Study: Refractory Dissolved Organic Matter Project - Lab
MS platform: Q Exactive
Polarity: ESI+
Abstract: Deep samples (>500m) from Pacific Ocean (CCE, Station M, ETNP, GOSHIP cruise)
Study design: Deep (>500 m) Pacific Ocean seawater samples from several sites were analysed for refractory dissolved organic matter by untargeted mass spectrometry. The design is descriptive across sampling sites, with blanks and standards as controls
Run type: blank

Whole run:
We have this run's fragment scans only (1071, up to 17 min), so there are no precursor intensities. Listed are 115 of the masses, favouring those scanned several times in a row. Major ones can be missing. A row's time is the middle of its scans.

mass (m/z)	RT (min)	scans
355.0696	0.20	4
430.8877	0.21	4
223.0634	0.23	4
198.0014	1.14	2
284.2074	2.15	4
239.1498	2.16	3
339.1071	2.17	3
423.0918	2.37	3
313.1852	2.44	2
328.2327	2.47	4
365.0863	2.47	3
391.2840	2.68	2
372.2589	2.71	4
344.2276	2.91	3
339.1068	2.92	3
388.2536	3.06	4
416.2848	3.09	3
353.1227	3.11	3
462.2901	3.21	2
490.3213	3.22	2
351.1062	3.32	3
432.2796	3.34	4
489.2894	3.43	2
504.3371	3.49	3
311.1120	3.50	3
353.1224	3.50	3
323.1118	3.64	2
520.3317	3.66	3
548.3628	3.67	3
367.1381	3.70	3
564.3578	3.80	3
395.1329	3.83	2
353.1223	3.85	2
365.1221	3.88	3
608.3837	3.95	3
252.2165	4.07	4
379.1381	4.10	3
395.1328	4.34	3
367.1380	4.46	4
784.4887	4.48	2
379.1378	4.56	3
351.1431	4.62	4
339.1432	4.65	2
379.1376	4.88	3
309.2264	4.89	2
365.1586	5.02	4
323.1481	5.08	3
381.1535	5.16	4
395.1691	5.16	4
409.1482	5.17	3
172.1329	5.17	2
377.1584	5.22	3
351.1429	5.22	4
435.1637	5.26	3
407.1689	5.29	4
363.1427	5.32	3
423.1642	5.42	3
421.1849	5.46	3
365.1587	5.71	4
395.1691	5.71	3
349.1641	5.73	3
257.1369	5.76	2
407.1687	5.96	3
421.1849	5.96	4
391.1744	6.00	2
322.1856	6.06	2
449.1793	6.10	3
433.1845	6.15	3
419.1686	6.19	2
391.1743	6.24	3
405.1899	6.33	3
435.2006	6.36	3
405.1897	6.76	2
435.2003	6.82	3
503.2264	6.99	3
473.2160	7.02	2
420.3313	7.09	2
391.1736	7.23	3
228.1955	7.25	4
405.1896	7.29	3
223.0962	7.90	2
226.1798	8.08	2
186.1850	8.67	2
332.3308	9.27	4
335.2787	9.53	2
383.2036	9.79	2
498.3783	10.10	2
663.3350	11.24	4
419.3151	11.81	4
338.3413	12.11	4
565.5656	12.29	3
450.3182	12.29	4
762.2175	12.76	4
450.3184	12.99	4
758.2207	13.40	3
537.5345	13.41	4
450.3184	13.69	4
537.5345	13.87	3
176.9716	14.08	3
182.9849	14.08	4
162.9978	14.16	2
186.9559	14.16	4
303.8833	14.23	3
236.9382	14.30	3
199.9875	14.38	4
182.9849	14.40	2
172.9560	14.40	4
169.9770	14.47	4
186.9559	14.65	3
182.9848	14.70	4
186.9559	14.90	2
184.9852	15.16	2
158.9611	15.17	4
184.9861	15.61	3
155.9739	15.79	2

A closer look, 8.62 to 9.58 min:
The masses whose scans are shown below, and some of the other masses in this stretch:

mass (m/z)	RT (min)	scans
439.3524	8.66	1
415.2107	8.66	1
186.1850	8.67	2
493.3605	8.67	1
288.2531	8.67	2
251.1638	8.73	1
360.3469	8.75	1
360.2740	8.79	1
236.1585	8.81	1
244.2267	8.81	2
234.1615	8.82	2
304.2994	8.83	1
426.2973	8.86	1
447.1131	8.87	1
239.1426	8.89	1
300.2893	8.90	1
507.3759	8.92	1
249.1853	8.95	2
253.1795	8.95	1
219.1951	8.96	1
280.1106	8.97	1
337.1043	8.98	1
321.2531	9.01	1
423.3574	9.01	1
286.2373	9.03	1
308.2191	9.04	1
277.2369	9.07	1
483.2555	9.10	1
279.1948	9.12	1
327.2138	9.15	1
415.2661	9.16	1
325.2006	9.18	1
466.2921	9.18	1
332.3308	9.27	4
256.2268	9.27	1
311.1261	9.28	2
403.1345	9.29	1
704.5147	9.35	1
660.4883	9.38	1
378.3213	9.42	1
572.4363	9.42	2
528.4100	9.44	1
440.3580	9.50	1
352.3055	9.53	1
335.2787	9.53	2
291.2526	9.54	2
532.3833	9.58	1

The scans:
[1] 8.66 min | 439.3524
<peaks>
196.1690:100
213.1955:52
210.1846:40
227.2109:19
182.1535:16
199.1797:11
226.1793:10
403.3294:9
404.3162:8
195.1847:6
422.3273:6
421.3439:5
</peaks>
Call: Ion formula C25H47N2O4+; adduct and structure open.
Annotated peaks:
m/z 182.1535 C11H20NO+
m/z 195.1847 C12H23N2+
m/z 196.1690 C12H22NO+
m/z 199.1797 C11H23N2O+
m/z 210.1846 C13H24NO+
m/z 213.1955 C12H25N2O+
m/z 226.1793 C13H24NO2+
m/z 227.2109 C13H27N2O+
m/z 403.3294 C25H43N2O2+ (2 H2O lost)

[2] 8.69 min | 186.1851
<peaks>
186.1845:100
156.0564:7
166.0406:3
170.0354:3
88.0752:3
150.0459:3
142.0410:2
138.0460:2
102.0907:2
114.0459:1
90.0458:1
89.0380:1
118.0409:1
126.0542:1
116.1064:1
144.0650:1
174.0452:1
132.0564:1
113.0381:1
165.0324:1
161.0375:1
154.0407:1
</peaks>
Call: Tentative composition C11H24NO+. The call may need more than this one scan.

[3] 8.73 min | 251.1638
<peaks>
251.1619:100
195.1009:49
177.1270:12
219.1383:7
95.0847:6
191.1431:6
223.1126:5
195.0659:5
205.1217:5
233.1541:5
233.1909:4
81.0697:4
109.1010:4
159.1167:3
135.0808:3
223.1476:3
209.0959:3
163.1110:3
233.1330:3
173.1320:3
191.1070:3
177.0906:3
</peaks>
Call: C15H23O3+; most likely C15H22O3 as [M+H]+. No structure assigned.
Annotated peaks:
m/z 81.0697 C6H9+
m/z 95.0847 C7H11+
m/z 109.1010 C8H13+
m/z 135.0808 C9H11O+
m/z 159.1167 C12H15+ (C3H8O3 lost)
m/z 163.1110 C11H15O+ (C4H8O2 lost)
m/z 173.1320 C13H17+ (C2H6O3 lost)
m/z 177.0906 C11H13O2+ (C4H10O lost)
m/z 177.1270 C12H17O+ (C3H6O2 lost)
m/z 191.1431 C13H19O+ (C2H4O2 lost)
m/z 195.1009 C11H15O3+ (C4H8 lost)
m/z 205.1217 C13H17O2+ (C2H6O lost)
m/z 251.1619 C15H23O3+ precursor

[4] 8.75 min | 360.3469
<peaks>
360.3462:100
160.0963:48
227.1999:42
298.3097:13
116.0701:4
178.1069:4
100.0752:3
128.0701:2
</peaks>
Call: Tentative composition C21H46NO3+.

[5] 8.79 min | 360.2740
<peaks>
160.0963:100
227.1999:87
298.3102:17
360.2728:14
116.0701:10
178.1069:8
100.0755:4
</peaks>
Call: C19H38NO5+; most likely C19H37NO5 as [M+H]+. No structure assigned.
Annotated peaks:
m/z 100.0755 C5H10NO+
m/z 116.0701 C5H10NO2+
m/z 160.0963 C7H14NO3+
m/z 178.1069 C7H16NO4+
m/z 227.1999 C14H27O2+
m/z 360.2728 C19H38NO5+ precursor

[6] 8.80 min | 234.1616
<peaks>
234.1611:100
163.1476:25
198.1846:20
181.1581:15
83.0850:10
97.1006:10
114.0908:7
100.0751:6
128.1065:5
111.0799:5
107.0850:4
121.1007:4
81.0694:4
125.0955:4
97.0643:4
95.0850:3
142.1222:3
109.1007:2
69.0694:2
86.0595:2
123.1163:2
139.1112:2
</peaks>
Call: Tentative composition C12H25ClNO+.
Annotated peaks:
m/z 69.0694 C5H9+
m/z 81.0694 C6H9+
m/z 83.0850 C6H11+
m/z 86.0595 C4H8NO+
m/z 95.0850 C7H11+
m/z 97.0643 C6H9O+
m/z 97.1006 C7H13+
m/z 100.0751 C5H10NO+
m/z 107.0850 C8H11+
m/z 109.1007 C8H13+
m/z 111.0799 C7H11O+
m/z 114.0908 C6H12NO+
m/z 121.1007 C9H13+
m/z 123.1163 C9H15+
m/z 125.0955 C8H13O+
m/z 128.1065 C7H14NO+
m/z 142.1222 C8H16NO+ (C4H9Cl lost)
m/z 198.1846 C12H24NO+ (HCl lost)
m/z 234.1611 C12H25ClNO+ precursor

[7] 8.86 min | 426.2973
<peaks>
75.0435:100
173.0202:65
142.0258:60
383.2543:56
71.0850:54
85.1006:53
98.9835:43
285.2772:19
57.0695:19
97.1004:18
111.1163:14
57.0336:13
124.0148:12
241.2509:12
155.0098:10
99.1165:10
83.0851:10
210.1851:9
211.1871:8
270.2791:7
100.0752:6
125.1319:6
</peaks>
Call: A weak lead: LPE O-15:0, C20H44NO6P, [M+H]+.
Annotated peaks:
m/z 57.0336 C3H5O+
m/z 57.0695 C4H9+
m/z 71.0850 C5H11+
m/z 75.0435 C3H7O2+
m/z 83.0851 C6H11+
m/z 85.1006 C6H13+
m/z 97.1004 C7H13+
m/z 98.9835 H4O4P+
m/z 99.1165 C7H15+
m/z 100.0752 C5H10NO+
m/z 111.1163 C8H15+
m/z 124.0148 C2H7NO3P+
m/z 125.1319 C9H17+
m/z 142.0258 C2H9NO4P+
m/z 155.0098 C3H8O5P+
m/z 173.0202 C3H10O6P+
m/z 210.1851 C13H24NO+
m/z 241.2509 C16H33O+
m/z 285.2772 C18H37O2+
m/z 383.2543 C18H40O6P+ (C2H5N lost)

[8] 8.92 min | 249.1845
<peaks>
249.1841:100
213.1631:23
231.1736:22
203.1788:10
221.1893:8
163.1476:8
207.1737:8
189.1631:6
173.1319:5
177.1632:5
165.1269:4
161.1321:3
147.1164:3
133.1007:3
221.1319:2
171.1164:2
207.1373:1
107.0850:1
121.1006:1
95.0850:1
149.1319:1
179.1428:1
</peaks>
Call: C16H25O2+; most likely C16H24O2 as [M+H]+. No structure assigned.
Annotated peaks:
m/z 95.0850 C7H11+
m/z 107.0850 C8H11+
m/z 121.1006 C9H13+
m/z 133.1007 C10H13+
m/z 147.1164 C11H15+
m/z 149.1319 C11H17+
m/z 161.1321 C12H17+ (C4H8O2 lost)
m/z 163.1476 C12H19+ (C4H6O2 lost)
m/z 165.1269 C11H17O+ (C5H8O lost)
m/z 171.1164 C13H15+
m/z 173.1319 C13H17+ (C3H8O2 lost)
m/z 177.1632 C13H21+ (C3H4O2 lost)
m/z 179.1428 C12H19O+ (C4H6O lost)
m/z 189.1631 C14H21+ (C2H4O2 lost)
m/z 203.1788 C15H23+ (CH2O2 lost)
m/z 207.1373 C13H19O2+ (C3H6 lost)
m/z 207.1737 C14H23O+ (C2H2O lost)
m/z 213.1631 C16H21+ (2 H2O lost)
m/z 221.1893 C15H25O+ (CO lost)
m/z 231.1736 C16H23O+ (H2O lost)
m/z 249.1841 C16H25O2+ precursor

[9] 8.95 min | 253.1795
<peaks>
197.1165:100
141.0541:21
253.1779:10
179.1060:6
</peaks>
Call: C15H25O3+; most likely C15H24O3 as [M+H]+. No structure assigned.
Annotated peaks:
m/z 141.0541 C7H9O3+
m/z 179.1060 C11H15O2+ (C4H10O lost)
m/z 197.1165 C11H17O3+ (C4H8 lost)
m/z 253.1779 C15H25O3+ precursor

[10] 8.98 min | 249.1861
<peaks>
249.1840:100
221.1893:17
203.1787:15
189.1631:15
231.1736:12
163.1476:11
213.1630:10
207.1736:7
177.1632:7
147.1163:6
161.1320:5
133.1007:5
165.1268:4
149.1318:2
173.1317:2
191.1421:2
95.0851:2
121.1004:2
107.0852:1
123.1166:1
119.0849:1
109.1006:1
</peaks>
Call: By mass alone: 173.1317 C13H17+, 165.1268 C11H17O+, 163.1476 C12H19+, 161.1320 C12H17+, 149.1318 C11H17+, 147.1163 C11H15+, 133.1007 C10H13+, 123.1166 C9H15+, 121.1004 C9H13+, 119.0849 C9H11+, 109.1006 C8H13+, 107.0852 C8H11+, 95.0851 C7H11+. No confident formula. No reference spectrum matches.

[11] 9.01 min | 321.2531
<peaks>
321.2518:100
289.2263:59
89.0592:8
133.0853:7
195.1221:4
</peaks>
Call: C19H33N2O2+; most likely C19H32N2O2 as [M+H]+. No structure assigned. A better scan would help confirm this.
Annotated peaks:
m/z 289.2263 C18H29N2O+ (CH4O lost)
m/z 321.2518 C19H33N2O2+ precursor

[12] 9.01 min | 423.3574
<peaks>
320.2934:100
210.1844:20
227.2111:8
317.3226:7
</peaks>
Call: Tentative composition C25H47N2O3+. Class: Carboxylic acids and derivatives.
Annotated peaks:
m/z 210.1844 C13H24NO+
m/z 227.2111 C13H27N2O+
m/z 320.2934 C21H38NO+

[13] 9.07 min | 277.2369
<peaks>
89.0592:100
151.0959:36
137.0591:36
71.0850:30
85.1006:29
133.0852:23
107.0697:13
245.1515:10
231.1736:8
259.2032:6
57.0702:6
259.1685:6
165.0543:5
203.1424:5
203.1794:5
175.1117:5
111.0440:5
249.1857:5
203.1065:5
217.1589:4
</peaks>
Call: C15H33O4+; most likely C15H32O4 as [M+H]+. No structure assigned.
Annotated peaks:
m/z 57.0702 C4H9+
m/z 71.0850 C5H11+
m/z 85.1006 C6H13+
m/z 107.0697 C4H11O3+
m/z 151.0959 C6H15O4+
Structure candidates for C15H32O4 [M+H]+, most likely first:
24% 2-[2-(2-nonoxyethoxy)ethoxy]ethanol, CCCCCCCCCOCCOCCOCCO
76% something else

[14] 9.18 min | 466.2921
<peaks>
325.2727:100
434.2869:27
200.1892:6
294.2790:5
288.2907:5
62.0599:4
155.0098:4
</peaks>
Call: Level 3: LPE 17:1 | C22H44NO7P | [M+H]+. Double-bond position and branching are not determined.
Annotated peaks:
m/z 62.0599 C2H8NO+
m/z 155.0098 C3H8O5P+
m/z 325.2727 C20H37O3+

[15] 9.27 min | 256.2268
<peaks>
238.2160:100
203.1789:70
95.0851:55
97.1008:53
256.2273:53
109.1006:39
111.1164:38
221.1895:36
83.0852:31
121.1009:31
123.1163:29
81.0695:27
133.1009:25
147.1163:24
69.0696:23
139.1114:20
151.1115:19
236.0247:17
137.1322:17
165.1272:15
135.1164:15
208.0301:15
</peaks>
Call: Ion formula C15H30NO2+; adduct and structure open.
Annotated peaks:
m/z 69.0696 C5H9+
m/z 81.0695 C6H9+
m/z 83.0852 C6H11+
m/z 95.0851 C7H11+
m/z 97.1008 C7H13+
m/z 109.1006 C8H13+
m/z 111.1164 C8H15+
m/z 121.1009 C9H13+
m/z 123.1163 C9H15+
m/z 133.1009 C10H13+
m/z 135.1164 C10H15+
m/z 137.1322 C10H17+
m/z 139.1114 C9H15O+
m/z 203.1789 C15H23+ (2 H2O + NH3 lost)
m/z 221.1895 C15H25O+ (H2O + NH3 lost)
m/z 238.2160 C15H28NO+ (H2O lost)
m/z 256.2273 C15H30NO2+ precursor

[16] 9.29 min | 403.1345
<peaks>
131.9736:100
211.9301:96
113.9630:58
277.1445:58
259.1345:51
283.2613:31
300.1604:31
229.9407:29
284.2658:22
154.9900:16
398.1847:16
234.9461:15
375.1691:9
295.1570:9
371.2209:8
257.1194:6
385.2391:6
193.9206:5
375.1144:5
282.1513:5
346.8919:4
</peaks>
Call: Reads as iron adduct ion (FeC16H31N2O4S+).

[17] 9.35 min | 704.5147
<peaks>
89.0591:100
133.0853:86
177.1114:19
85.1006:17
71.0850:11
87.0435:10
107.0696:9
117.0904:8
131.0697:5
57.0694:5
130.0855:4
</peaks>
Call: Tentatively CCCCCCCCCCOCCOCCOCCOCCOCCOCCOCCOCCOCCOCCOCCOCCO or a related isomer (C34H70O13, [M+NH4]+). Class: Organooxygen compounds.
Annotated peaks:
m/z 57.0694 C4H9+
m/z 71.0850 C5H11+
m/z 85.1006 C6H13+
m/z 87.0435 C4H7O2+
m/z 89.0591 C4H9O2+
m/z 107.0696 C4H11O3+
m/z 117.0904 C6H13O2+
m/z 131.0697 C6H11O3+
m/z 133.0853 C6H13O3+
m/z 177.1114 C8H17O4+

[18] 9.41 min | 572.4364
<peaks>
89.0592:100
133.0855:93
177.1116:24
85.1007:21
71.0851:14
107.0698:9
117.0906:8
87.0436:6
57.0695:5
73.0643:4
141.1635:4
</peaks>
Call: Tentatively CCCCCCCCCCOCCOCCOCCOCCOCCOCCOCCOCCOCCO or a related isomer (C28H58O10, [M+NH4]+). Class: Organooxygen compounds.
Annotated peaks:
m/z 57.0695 C4H9+
m/z 71.0851 C5H11+
m/z 73.0643 C4H9O+
m/z 85.1007 C6H13+
m/z 87.0436 C4H7O2+
m/z 89.0592 C4H9O2+
m/z 107.0698 C4H11O3+
m/z 117.0906 C6H13O2+
m/z 133.0855 C6H13O3+
m/z 141.1635 C10H21+
m/z 177.1116 C8H17O4+

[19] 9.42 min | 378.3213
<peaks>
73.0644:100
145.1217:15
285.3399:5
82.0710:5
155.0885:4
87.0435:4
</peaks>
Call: By mass alone: 145.1217 C8H17O2+, 73.0644 C4H9O+. Formula candidates: C20H44NO5+ 0.44. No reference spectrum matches.

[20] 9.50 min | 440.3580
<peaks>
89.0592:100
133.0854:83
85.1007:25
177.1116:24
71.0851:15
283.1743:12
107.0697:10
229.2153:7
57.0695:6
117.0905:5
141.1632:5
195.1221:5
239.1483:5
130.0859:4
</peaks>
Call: Tentatively CCCCCCCCCCOCCOCCOCCOCCOCCOCCO or a related isomer (C22H46O7, [M+NH4]+). Class: Organooxygen compounds.
Annotated peaks:
m/z 57.0695 C4H9+
m/z 71.0851 C5H11+
m/z 85.1007 C6H13+
m/z 89.0592 C4H9O2+
m/z 107.0697 C4H11O3+
m/z 117.0905 C6H13O2+
m/z 133.0854 C6H13O3+
m/z 141.1632 C10H21+
m/z 177.1116 C8H17O4+
m/z 195.1221 C8H19O5+
m/z 229.2153 C14H29O2+
m/z 239.1483 C10H23O6+
m/z 283.1743 C12H27O7+

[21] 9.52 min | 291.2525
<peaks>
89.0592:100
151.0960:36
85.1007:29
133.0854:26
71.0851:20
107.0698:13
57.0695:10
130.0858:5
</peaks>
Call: C16H35O4+; most likely C16H34O4 as [M+H]+. No structure assigned. Class: Organooxygen compounds.
Annotated peaks:
m/z 57.0695 C4H9+
m/z 71.0851 C5H11+
m/z 85.1007 C6H13+
m/z 107.0698 C4H11O3+
m/z 151.0960 C6H15O4+

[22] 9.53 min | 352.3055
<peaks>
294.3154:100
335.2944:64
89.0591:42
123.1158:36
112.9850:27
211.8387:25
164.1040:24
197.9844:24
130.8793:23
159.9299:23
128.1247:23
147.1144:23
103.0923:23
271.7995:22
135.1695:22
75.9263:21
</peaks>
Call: Tentative composition C18H42NO5+. Another ion of the same compound would help confirm this.

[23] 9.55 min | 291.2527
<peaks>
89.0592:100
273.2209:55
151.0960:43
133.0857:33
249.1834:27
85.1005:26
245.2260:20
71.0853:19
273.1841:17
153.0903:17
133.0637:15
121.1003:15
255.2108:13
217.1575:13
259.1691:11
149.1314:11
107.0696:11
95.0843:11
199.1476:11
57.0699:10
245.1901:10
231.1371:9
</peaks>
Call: C16H35O4+; most likely C16H34O4 as [M+H]+. No structure assigned. Class: Organooxygen compounds.
Annotated peaks:
m/z 57.0699 C4H9+
m/z 71.0853 C5H11+
m/z 85.1005 C6H13+
m/z 95.0843 C7H11+
m/z 107.0696 C4H11O3+
m/z 121.1003 C9H13+
m/z 149.1314 C11H17+
m/z 151.0960 C6H15O4+
Structure candidates for C16H34O4 [M+H]+, most likely first:
38% 2-[2-(2-decoxyethoxy)ethoxy]ethanol, CCCCCCCCCCOCCOCCOCCO
4% 2-[2-[2-(3-methylnonoxy)ethoxy]ethoxy]ethanol, CCCCCCC(C)CCOCCOCCOCCO
58% something else

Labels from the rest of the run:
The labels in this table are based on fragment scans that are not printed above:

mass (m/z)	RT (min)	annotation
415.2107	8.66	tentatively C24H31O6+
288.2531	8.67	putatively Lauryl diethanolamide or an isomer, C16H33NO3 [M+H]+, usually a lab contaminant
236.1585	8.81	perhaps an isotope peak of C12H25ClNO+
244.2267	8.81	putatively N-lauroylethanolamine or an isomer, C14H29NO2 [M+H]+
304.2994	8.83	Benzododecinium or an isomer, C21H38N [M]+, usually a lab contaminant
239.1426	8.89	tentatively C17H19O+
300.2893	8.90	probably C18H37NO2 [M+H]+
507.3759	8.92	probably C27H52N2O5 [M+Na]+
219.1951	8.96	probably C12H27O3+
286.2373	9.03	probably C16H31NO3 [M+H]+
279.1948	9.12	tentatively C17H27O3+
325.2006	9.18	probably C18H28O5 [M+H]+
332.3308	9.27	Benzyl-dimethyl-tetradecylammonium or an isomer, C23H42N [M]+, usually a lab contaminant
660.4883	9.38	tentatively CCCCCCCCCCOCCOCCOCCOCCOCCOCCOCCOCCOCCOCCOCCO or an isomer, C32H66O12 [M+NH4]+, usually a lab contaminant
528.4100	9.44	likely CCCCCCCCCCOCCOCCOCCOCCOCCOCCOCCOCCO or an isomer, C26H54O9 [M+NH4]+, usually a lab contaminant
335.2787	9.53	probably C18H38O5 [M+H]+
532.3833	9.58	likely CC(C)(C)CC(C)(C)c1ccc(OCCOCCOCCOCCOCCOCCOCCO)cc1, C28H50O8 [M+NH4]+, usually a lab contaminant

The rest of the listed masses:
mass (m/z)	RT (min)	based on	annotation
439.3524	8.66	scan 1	C25H47N2O4+
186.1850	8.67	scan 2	tentatively C11H24NO+
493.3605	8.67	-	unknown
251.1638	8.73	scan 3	probably C15H22O3 [M+H]+
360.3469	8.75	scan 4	tentatively C21H46NO3+
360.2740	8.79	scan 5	probably C19H37NO5 [M+H]+
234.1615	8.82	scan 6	tentatively C12H25ClNO+
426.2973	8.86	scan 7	tentatively LPE O-15:0, C20H44NO6P [M+H]+
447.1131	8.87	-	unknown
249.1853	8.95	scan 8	probably C16H24O2 [M+H]+
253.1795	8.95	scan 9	probably C15H24O3 [M+H]+
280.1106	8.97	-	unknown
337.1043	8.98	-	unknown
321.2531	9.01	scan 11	probably C19H32N2O2 [M+H]+
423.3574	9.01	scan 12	tentatively C25H47N2O3+
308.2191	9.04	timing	probably [M+Na]+ of the molecule that gives 286.2373 (C16H31NO3)
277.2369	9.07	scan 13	probably C15H32O4 [M+H]+
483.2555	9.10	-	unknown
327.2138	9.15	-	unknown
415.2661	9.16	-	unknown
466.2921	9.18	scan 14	LPE 17:1, C22H44NO7P [M+H]+
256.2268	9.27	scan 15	C15H30NO2+
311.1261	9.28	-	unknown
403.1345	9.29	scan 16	probably an iron adduct ion
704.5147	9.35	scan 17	tentatively CCCCCCCCCCOCCOCCOCCOCCOCCOCCOCCOCCOCCOCCOCCOCCO or an isomer, C34H70O13 [M+NH4]+, usually a lab contaminant
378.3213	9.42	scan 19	unknown
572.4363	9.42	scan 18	tentatively CCCCCCCCCCOCCOCCOCCOCCOCCOCCOCCOCCOCCO or an isomer, C28H58O10 [M+NH4]+, usually a lab contaminant
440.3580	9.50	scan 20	tentatively CCCCCCCCCCOCCOCCOCCOCCOCCOCCO or an isomer, C22H46O7 [M+NH4]+, usually a lab contaminant
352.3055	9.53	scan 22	tentatively C18H42NO5+
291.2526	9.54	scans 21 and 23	probably C16H34O4 [M+H]+

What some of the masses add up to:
- At 9.03 min, 2 masses probably come from one molecule, C16H31NO3: 286.2373 [M+H]+ and 308.2191 [M+Na]+.